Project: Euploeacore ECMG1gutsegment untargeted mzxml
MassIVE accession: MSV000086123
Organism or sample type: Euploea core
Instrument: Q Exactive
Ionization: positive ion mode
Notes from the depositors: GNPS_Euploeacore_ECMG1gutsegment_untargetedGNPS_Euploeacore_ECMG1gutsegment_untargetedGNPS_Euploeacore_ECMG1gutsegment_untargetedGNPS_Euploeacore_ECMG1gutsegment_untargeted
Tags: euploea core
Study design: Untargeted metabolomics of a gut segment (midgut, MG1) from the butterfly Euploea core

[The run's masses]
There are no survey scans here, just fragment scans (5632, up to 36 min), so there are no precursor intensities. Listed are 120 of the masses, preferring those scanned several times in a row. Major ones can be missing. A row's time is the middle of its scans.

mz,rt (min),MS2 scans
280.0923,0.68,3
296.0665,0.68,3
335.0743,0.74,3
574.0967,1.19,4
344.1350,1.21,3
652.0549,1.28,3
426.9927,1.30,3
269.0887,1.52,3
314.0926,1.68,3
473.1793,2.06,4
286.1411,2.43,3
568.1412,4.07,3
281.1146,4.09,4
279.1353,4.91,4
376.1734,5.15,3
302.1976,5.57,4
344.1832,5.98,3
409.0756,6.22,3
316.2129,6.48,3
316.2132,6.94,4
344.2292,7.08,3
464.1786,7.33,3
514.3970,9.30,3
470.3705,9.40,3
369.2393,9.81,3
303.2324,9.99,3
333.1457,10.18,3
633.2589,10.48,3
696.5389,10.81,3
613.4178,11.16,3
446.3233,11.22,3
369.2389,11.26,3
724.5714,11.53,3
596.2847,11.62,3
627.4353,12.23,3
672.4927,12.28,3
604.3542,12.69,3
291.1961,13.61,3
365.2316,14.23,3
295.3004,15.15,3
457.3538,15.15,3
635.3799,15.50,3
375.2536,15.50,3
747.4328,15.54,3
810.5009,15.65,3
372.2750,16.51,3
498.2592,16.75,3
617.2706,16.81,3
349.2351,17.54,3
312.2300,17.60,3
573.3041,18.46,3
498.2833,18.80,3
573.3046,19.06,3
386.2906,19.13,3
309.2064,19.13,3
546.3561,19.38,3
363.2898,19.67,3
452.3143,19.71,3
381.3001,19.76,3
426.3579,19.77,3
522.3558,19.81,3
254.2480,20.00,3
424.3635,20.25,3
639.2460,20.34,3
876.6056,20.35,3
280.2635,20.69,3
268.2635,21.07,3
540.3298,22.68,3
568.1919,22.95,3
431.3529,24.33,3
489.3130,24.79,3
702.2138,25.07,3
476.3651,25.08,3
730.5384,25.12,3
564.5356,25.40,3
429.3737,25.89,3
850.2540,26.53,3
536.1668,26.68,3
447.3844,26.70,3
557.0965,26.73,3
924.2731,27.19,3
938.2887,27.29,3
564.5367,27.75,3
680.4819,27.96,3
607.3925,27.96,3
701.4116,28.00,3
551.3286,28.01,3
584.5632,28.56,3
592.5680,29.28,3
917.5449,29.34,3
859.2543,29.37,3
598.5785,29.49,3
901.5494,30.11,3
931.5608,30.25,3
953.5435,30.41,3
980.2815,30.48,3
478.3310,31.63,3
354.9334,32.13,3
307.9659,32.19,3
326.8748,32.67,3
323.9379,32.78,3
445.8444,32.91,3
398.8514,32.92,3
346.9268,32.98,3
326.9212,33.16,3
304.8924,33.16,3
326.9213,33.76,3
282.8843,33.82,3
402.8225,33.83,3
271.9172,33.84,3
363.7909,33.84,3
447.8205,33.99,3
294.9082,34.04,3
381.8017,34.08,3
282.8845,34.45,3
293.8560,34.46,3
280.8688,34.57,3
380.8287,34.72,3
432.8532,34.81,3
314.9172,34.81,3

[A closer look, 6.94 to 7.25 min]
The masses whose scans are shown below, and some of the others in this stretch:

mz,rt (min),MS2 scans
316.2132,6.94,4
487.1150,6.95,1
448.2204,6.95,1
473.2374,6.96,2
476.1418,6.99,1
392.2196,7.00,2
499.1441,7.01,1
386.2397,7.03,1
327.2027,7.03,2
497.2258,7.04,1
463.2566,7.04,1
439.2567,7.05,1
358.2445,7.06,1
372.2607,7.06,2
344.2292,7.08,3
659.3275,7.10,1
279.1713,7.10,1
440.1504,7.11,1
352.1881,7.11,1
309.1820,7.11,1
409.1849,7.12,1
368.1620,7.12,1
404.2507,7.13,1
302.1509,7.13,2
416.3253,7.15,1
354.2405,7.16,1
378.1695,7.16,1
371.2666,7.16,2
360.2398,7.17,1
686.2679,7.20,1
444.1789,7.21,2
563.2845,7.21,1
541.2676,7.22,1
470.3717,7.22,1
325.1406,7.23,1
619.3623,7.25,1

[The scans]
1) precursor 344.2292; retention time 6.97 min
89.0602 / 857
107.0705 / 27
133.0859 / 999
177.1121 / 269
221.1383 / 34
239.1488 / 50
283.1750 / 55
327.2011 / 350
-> Best structure, with high confidence: heptaethylene glycol, OCCOCCOCCOCCOCCOCCOCCO (C14H30O8, [M+NH4]+). Likely class: Organooxygen compounds.
Ranked candidates for C14H30O8 [M+NH4]+: heptaethylene glycol, OCCOCCOCCOCCOCCOCCOCCO, p=0.96; other, p=0.04
Annotated peaks: 89.0602 C4H9O2+; 133.0859 C6H13O3+; 177.1121 C8H17O4+; 239.1488 C10H23O6+ (loss of C4H11NO2); 283.1750 C12H27O7+ (loss of C2H7NO); 327.2011 C14H31O8+ (loss of NH3)

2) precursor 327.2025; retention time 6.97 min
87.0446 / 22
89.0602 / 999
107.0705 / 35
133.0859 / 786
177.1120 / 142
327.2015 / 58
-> Elutes with scan 1, and together they fit one molecule, C14H30O8, as [M+NH4]+ there and [M+H]+ here. Best structure, with high confidence: heptaethylene glycol, OCCOCCOCCOCCOCCOCCOCCO (C14H30O8, [M+H]+). Likely class: Organooxygen compounds.
Ranked candidates for C14H30O8 [M+H]+: heptaethylene glycol, OCCOCCOCCOCCOCCOCCOCCO, p=0.98; other, p=0.02
Annotated peaks: 89.0602 C4H9O2+; 133.0859 C6H13O3+ (loss of C8H18O5); 177.1120 C8H17O4+ (loss of C6H14O4); 327.2015 C14H31O8+ precursor

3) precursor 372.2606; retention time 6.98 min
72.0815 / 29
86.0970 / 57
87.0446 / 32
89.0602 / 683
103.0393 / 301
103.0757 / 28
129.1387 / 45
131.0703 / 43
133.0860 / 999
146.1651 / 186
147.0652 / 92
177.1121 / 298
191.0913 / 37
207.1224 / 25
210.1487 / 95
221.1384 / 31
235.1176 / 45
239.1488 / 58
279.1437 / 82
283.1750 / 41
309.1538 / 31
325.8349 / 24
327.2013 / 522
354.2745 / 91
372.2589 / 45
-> C16H38NO8+; most likely C16H34O8 as [M+NH4]+. No structure assigned. Likely class: Organooxygen compounds.
Annotated peaks: 89.0602 C4H9O2+; 103.0393 C4H7O3+; 131.0703 C6H11O3+; 133.0860 C6H13O3+; 147.0652 C6H11O4+; 177.1121 C8H17O4+; 239.1488 C10H23O6+ (loss of C6H15NO2); 283.1750 C12H27O7+ (loss of C4H11NO); 327.2013 C14H31O8+ (loss of C2H7N); 372.2589 C16H38NO8+ precursor

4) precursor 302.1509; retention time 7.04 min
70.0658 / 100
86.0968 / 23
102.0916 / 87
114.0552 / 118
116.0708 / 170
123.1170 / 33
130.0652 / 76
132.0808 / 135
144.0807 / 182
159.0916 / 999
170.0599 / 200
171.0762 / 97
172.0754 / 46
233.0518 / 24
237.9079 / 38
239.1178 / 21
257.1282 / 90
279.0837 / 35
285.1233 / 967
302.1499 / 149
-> C16H19N3O3, [M+H]+: trp-pro or an isomer (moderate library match). NC(Cc1c[nH]c2ccccc12)C(=O)N1CCCC1C(=O)O. (Organic acids and derivatives > Carboxylic acids and derivatives).
Annotated peaks: 132.0808 C9H10N+ (loss of C7H10N2O3); 144.0807 C10H10N+ (loss of C6H10N2O3); 159.0916 C10H11N2+ (loss of C6H9NO3); 170.0599 C11H8NO+ (loss of C5H12N2O2); 257.1282 C15H17N2O2+ (loss of CH3NO); 285.1233 C16H17N2O3+ (loss of NH3); 302.1499 C16H20N3O3+ precursor

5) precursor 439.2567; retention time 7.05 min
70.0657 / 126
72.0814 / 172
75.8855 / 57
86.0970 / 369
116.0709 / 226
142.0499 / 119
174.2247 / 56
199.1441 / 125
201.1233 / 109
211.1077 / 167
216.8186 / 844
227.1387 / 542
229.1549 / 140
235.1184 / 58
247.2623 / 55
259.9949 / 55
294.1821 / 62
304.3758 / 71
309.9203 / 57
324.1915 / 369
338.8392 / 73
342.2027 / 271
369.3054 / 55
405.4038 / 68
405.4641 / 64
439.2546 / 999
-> Fragments with one fitting formula: 142.0499 C6H8NO3+, 116.0709 C5H10NO2+, 86.0970 C5H12N+, 72.0814 C4H10N+, 70.0657 C4H8N+. No formula scored well. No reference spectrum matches.

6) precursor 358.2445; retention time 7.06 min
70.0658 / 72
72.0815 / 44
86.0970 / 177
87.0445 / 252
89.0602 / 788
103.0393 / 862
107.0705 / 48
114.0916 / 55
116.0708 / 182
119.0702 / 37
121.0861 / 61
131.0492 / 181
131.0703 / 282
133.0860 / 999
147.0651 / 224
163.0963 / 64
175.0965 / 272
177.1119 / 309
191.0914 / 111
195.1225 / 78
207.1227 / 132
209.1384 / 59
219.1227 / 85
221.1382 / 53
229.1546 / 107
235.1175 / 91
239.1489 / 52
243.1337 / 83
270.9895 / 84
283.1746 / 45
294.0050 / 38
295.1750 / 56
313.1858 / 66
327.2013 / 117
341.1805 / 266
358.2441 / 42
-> Best ion formula, uncertain: C15H36NO8+.
Annotated peaks: 87.0445 C4H7O2+; 89.0602 C4H9O2+; 103.0393 C4H7O3+; 107.0705 C4H11O3+; 121.0861 C5H13O3+; 131.0492 C9H7O+; 131.0703 C6H11O3+; 133.0860 C6H13O3+; 147.0651 C6H11O4+; 163.0963 C7H15O4+; 175.0965 C8H15O4+; 177.1119 C8H17O4+; 191.0914 C8H15O5+; 195.1225 C8H19O5+ (loss of C7H17NO3); 209.1384 C9H21O5+ (loss of C6H15NO3); 239.1489 C10H23O6+ (loss of C5H13NO2); 283.1746 C12H27O7+ (loss of C3H9NO); 295.1750 C13H27O7+; 313.1858 C13H29O8+ (loss of C2H7N); 327.2013 C14H31O8+ (loss of CH5N); 358.2441 C15H36NO8+ precursor

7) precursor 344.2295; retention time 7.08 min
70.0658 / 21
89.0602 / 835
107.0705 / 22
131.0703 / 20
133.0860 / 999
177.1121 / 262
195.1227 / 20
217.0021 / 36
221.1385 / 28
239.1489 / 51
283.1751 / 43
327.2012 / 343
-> Best structure, with high confidence: heptaethylene glycol, OCCOCCOCCOCCOCCOCCOCCO (C14H30O8, [M+NH4]+). Likely class: Organooxygen compounds.
Ranked candidates for C14H30O8 [M+NH4]+: heptaethylene glycol, OCCOCCOCCOCCOCCOCCOCCO, p=0.96; other, p=0.04
Annotated peaks: 89.0602 C4H9O2+; 133.0860 C6H13O3+; 177.1121 C8H17O4+; 239.1489 C10H23O6+ (loss of C4H11NO2); 283.1751 C12H27O7+ (loss of C2H7NO); 327.2012 C14H31O8+ (loss of NH3)

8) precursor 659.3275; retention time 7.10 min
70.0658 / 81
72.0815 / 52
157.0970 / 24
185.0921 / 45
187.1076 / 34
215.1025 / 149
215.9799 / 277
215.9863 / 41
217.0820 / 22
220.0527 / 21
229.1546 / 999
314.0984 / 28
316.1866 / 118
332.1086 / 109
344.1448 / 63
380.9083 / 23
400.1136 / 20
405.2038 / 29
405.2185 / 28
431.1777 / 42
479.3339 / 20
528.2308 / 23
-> Fragments with one fitting formula: 72.0815 C4H10N+, 70.0658 C4H8N+. No formula scored well. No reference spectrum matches.

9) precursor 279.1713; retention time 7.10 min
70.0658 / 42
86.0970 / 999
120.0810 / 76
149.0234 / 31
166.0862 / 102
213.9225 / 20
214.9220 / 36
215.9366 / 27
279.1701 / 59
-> Tentatively H-Leu-Phe-OH, CC(C)CC(N)C(=O)NC(Cc1ccccc1)C(=O)O or a related isomer (C15H22N2O3, [M+H]+). Likely class: Carboxylic acids and derivatives.
Annotated peaks: 70.0658 C4H8N+; 86.0970 C5H12N+ (loss of C10H11NO3); 120.0810 C8H10N+ (loss of C7H13NO3); 166.0862 C9H12NO2+ (loss of C6H11NO); 279.1701 C15H23N2O3+ precursor

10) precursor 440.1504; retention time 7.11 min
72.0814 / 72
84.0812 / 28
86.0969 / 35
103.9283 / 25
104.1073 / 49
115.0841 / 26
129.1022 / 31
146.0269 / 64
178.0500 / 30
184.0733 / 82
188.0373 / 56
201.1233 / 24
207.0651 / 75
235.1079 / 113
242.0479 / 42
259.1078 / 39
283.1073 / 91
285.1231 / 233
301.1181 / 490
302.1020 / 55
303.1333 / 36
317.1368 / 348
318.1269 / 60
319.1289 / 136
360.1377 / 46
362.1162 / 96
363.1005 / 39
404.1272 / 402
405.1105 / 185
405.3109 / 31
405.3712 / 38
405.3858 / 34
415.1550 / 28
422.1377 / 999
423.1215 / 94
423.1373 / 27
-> C19H26N3O7S+; most likely C19H25N3O7S as [M+H]+. No structure assigned.
Annotated peaks: 72.0814 C4H10N+; 104.1073 C5H14NO+; 146.0269 C5H8NO2S+; 188.0373 C7H10NO3S+; 207.0651 C11H11O4+; 235.1079 C12H15N2O3+; 242.0479 C10H12NO4S+ (loss of C9H14N2O3); 283.1073 C16H15N2O3+; 285.1231 C16H17N2O3+ (loss of C3H9NO4S); 301.1181 C16H17N2O4+ (loss of C3H9NO3S); 317.1368 C16H19N3O4+•; 318.1269 C16H20N3O2S+ (loss of C3H6O5); 319.1289 C16H19N2O5+ (loss of C3H7NO2S); 360.1377 C18H22N3O3S+ (loss of CH4O4); 362.1162 C17H20N3O4S+ (loss of C2H6O3); 404.1272 C19H22N3O5S+ (loss of 2 H2O); 405.1105 C19H21N2O6S+ (loss of H2O + NH3); 422.1377 C19H24N3O6S+ (loss of H2O); 423.1215 C19H23N2O7S+ (loss of NH3)

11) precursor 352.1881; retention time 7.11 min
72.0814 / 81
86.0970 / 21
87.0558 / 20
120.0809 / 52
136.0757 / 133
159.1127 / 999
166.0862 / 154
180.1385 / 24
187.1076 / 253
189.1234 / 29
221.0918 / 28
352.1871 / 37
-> Tentatively Val-Ser-Phe, CC(C)C(N)C(=O)NC(CO)C(=O)NC(Cc1ccccc1)C(=O)O or a related isomer (C17H25N3O5, [M+H]+). Likely class: Polypeptides.
Annotated peaks: 72.0814 C4H10N+; 120.0809 C8H10N+; 136.0757 C8H10NO+; 159.1127 C7H15N2O2+ (loss of C10H11NO3); 166.0862 C9H12NO2+ (loss of C8H14N2O3); 187.1076 C8H15N2O3+ (loss of C9H11NO2); 352.1871 C17H26N3O5+ precursor

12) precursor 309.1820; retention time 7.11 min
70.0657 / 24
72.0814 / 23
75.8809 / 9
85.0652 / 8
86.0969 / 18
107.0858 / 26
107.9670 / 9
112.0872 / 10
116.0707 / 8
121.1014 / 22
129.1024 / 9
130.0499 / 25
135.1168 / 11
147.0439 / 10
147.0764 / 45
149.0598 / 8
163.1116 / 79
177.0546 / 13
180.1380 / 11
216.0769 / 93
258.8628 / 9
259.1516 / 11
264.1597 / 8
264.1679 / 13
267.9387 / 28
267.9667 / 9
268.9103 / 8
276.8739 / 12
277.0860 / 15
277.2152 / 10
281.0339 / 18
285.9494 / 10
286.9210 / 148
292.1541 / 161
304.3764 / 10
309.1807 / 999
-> Fragments with one fitting formula: 147.0764 C5H11N2O3+, 135.1168 C10H15+, 130.0499 C5H8NO3+, 129.1024 C6H13N2O+, 121.1014 C9H13+, 116.0707 C5H10NO2+, 112.0872 C5H10N3+, 107.0858 C8H11+, 86.0969 C5H12N+, 72.0814 C4H10N+, 70.0657 C4H8N+. No formula scored well. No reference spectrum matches.

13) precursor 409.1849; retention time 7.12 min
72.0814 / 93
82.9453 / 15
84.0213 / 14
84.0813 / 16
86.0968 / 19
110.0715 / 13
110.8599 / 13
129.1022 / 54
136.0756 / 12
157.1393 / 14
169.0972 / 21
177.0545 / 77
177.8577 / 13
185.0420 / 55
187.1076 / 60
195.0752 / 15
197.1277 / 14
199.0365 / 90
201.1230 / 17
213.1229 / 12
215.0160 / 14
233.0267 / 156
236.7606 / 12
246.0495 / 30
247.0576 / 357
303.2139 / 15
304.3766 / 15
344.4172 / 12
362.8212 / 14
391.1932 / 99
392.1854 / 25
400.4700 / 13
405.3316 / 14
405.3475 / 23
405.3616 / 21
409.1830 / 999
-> Fragments with one fitting formula: 86.0968 C5H12N+, 72.0814 C4H10N+. No formula scored well. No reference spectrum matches.

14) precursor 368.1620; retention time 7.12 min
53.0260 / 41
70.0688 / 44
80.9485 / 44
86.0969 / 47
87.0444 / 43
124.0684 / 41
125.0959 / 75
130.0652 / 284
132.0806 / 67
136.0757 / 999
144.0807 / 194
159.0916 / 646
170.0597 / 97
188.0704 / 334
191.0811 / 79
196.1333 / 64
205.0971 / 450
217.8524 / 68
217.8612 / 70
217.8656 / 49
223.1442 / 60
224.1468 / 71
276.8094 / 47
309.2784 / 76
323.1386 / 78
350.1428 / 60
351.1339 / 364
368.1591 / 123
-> Tentatively Tryptophyltyrosine, NC(Cc1c[nH]c2ccccc12)C(=O)NC(Cc1ccc(O)cc1)C(=O)O or a related isomer (C20H21N3O4, [M+H]+). Likely class: Carboxylic acids and derivatives.
Annotated peaks: 86.0969 C5H12N+; 87.0444 C4H7O2+; 125.0959 C8H13O+; 130.0652 C9H8N+; 132.0806 C9H10N+; 136.0757 C8H10NO+; 144.0807 C10H10N+; 159.0916 C10H11N2+; 170.0597 C11H8NO+ (loss of C9H14N2O3); 188.0704 C11H10NO2+ (loss of C9H12N2O2); 191.0811 C10H11N2O2+ (loss of C10H11NO2); 205.0971 C11H13N2O2+ (loss of C9H9NO2); 323.1386 C19H19N2O3+ (loss of CH3NO); 351.1339 C20H19N2O4+ (loss of NH3); 368.1591 C20H22N3O4+ precursor

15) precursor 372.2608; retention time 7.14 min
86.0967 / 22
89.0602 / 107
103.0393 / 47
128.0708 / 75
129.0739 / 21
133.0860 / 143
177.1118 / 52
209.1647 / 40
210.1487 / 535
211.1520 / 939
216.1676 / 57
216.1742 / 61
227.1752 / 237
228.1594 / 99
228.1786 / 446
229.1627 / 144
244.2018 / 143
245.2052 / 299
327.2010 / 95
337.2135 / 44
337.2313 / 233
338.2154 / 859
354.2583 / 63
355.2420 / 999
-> Best ion formula, uncertain: C16H38NO8+. A better scan would help confirm this.

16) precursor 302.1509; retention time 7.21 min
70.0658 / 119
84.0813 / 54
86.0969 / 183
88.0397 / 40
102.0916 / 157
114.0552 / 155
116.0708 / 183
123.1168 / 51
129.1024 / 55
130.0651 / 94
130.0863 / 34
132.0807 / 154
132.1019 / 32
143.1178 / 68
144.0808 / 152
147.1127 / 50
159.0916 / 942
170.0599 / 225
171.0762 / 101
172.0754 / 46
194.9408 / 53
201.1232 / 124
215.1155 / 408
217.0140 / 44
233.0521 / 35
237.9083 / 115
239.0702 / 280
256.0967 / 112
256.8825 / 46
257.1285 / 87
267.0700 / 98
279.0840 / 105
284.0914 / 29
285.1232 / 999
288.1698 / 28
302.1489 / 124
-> trp-pro, NC(Cc1c[nH]c2ccccc12)C(=O)N1CCCC1C(=O)O or a close isomer (C16H19N3O3, [M+H]+). Likely class: Carboxylic acids and derivatives.
Annotated peaks: 70.0658 C4H8N+; 84.0813 C5H10N+; 86.0969 C5H12N+; 88.0397 C3H6NO2+; 102.0916 C5H12NO+; 114.0552 C5H8NO2+ (loss of C11H12N2O); 116.0708 C5H10NO2+ (loss of C11H10N2O); 123.1168 C9H15+ (loss of C7H5N3O3); 129.1024 C6H13N2O+ (loss of C10H7NO2); 130.0651 C9H8N+ (loss of C7H12N2O3); 132.0807 C9H10N+ (loss of C7H10N2O3); 143.1178 C7H15N2O+ (loss of C9H5NO2); 144.0808 C10H10N+ (loss of C6H10N2O3); 147.1127 C6H15N2O2+ (loss of C10H5NO); 159.0916 C10H11N2+ (loss of C6H9NO3); 170.0599 C11H8NO+ (loss of C5H12N2O2); 171.0762 C7H11N2O3+ (loss of C9H9N); 172.0754 C11H10NO+ (loss of C5H10N2O2); 256.0967 C15H14NO3+ (loss of CH6N2); 257.1285 C15H17N2O2+ (loss of CH3NO); 285.1232 C16H17N2O3+ (loss of NH3); 302.1489 C16H20N3O3+ precursor

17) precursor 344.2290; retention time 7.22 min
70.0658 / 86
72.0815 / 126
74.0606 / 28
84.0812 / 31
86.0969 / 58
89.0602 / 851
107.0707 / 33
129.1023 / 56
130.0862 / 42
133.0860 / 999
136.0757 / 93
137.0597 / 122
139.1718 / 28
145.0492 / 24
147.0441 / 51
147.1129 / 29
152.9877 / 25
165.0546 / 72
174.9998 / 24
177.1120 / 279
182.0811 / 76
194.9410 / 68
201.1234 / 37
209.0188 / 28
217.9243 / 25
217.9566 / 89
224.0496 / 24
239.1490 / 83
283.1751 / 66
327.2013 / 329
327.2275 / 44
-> Best structure, with high confidence: heptaethylene glycol, OCCOCCOCCOCCOCCOCCOCCO (C14H30O8, [M+NH4]+). Likely class: Organooxygen compounds.
Ranked candidates for C14H30O8 [M+NH4]+: heptaethylene glycol, OCCOCCOCCOCCOCCOCCOCCO, p=0.91; other, p=0.09
Annotated peaks: 89.0602 C4H9O2+; 133.0860 C6H13O3+; 137.0597 C8H9O2+; 147.0441 C9H7O2+; 165.0546 C9H9O3+; 177.1120 C8H17O4+; 182.0811 C9H12NO3+; 239.1490 C10H23O6+ (loss of C4H11NO2); 283.1751 C12H27O7+ (loss of C2H7NO); 327.2013 C14H31O8+ (loss of NH3)

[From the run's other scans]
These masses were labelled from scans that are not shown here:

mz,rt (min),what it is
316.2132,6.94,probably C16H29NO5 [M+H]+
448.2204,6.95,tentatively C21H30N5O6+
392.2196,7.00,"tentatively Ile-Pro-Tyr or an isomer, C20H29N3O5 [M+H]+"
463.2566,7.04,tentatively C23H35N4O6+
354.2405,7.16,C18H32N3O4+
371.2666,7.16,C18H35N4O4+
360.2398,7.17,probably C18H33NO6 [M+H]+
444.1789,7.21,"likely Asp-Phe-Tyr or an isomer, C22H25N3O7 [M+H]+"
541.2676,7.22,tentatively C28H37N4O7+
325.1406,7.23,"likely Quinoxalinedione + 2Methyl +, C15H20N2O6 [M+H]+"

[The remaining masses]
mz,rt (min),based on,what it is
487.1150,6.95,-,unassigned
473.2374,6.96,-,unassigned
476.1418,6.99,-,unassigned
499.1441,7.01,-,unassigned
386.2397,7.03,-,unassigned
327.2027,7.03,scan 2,"heptaethylene glycol, C14H30O8 [M+H]+, usually a lab contaminant"
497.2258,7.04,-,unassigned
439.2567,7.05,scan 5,unassigned
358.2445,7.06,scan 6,tentatively C15H36NO8+
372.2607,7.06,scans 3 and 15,probably C16H34O8 [M+NH4]+
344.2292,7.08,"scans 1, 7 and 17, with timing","probably [M+NH4]+ of the molecule that gives 327.2027 (heptaethylene glycol), usually a lab contaminant"
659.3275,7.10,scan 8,unassigned
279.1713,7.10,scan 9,"tentatively H-Leu-Phe-OH or an isomer, C15H22N2O3 [M+H]+"
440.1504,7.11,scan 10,probably C19H25N3O7S [M+H]+
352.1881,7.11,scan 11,"tentatively Val-Ser-Phe or an isomer, C17H25N3O5 [M+H]+"
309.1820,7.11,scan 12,unassigned
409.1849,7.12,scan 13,unassigned
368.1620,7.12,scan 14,"tentatively Tryptophyltyrosine or an isomer, C20H21N3O4 [M+H]+"
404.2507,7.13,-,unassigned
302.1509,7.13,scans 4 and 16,"trp-pro or an isomer, C16H19N3O3 [M+H]+"
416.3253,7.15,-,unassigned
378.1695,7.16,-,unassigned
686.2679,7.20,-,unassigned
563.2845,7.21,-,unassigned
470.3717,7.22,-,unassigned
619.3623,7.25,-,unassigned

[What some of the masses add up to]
- At 7.03 min, 2 masses probably come from one molecule, heptaethylene glycol (C14H30O8), usually a lab contaminant: 327.2027 [M+H]+ and 344.2292 [M+NH4]+.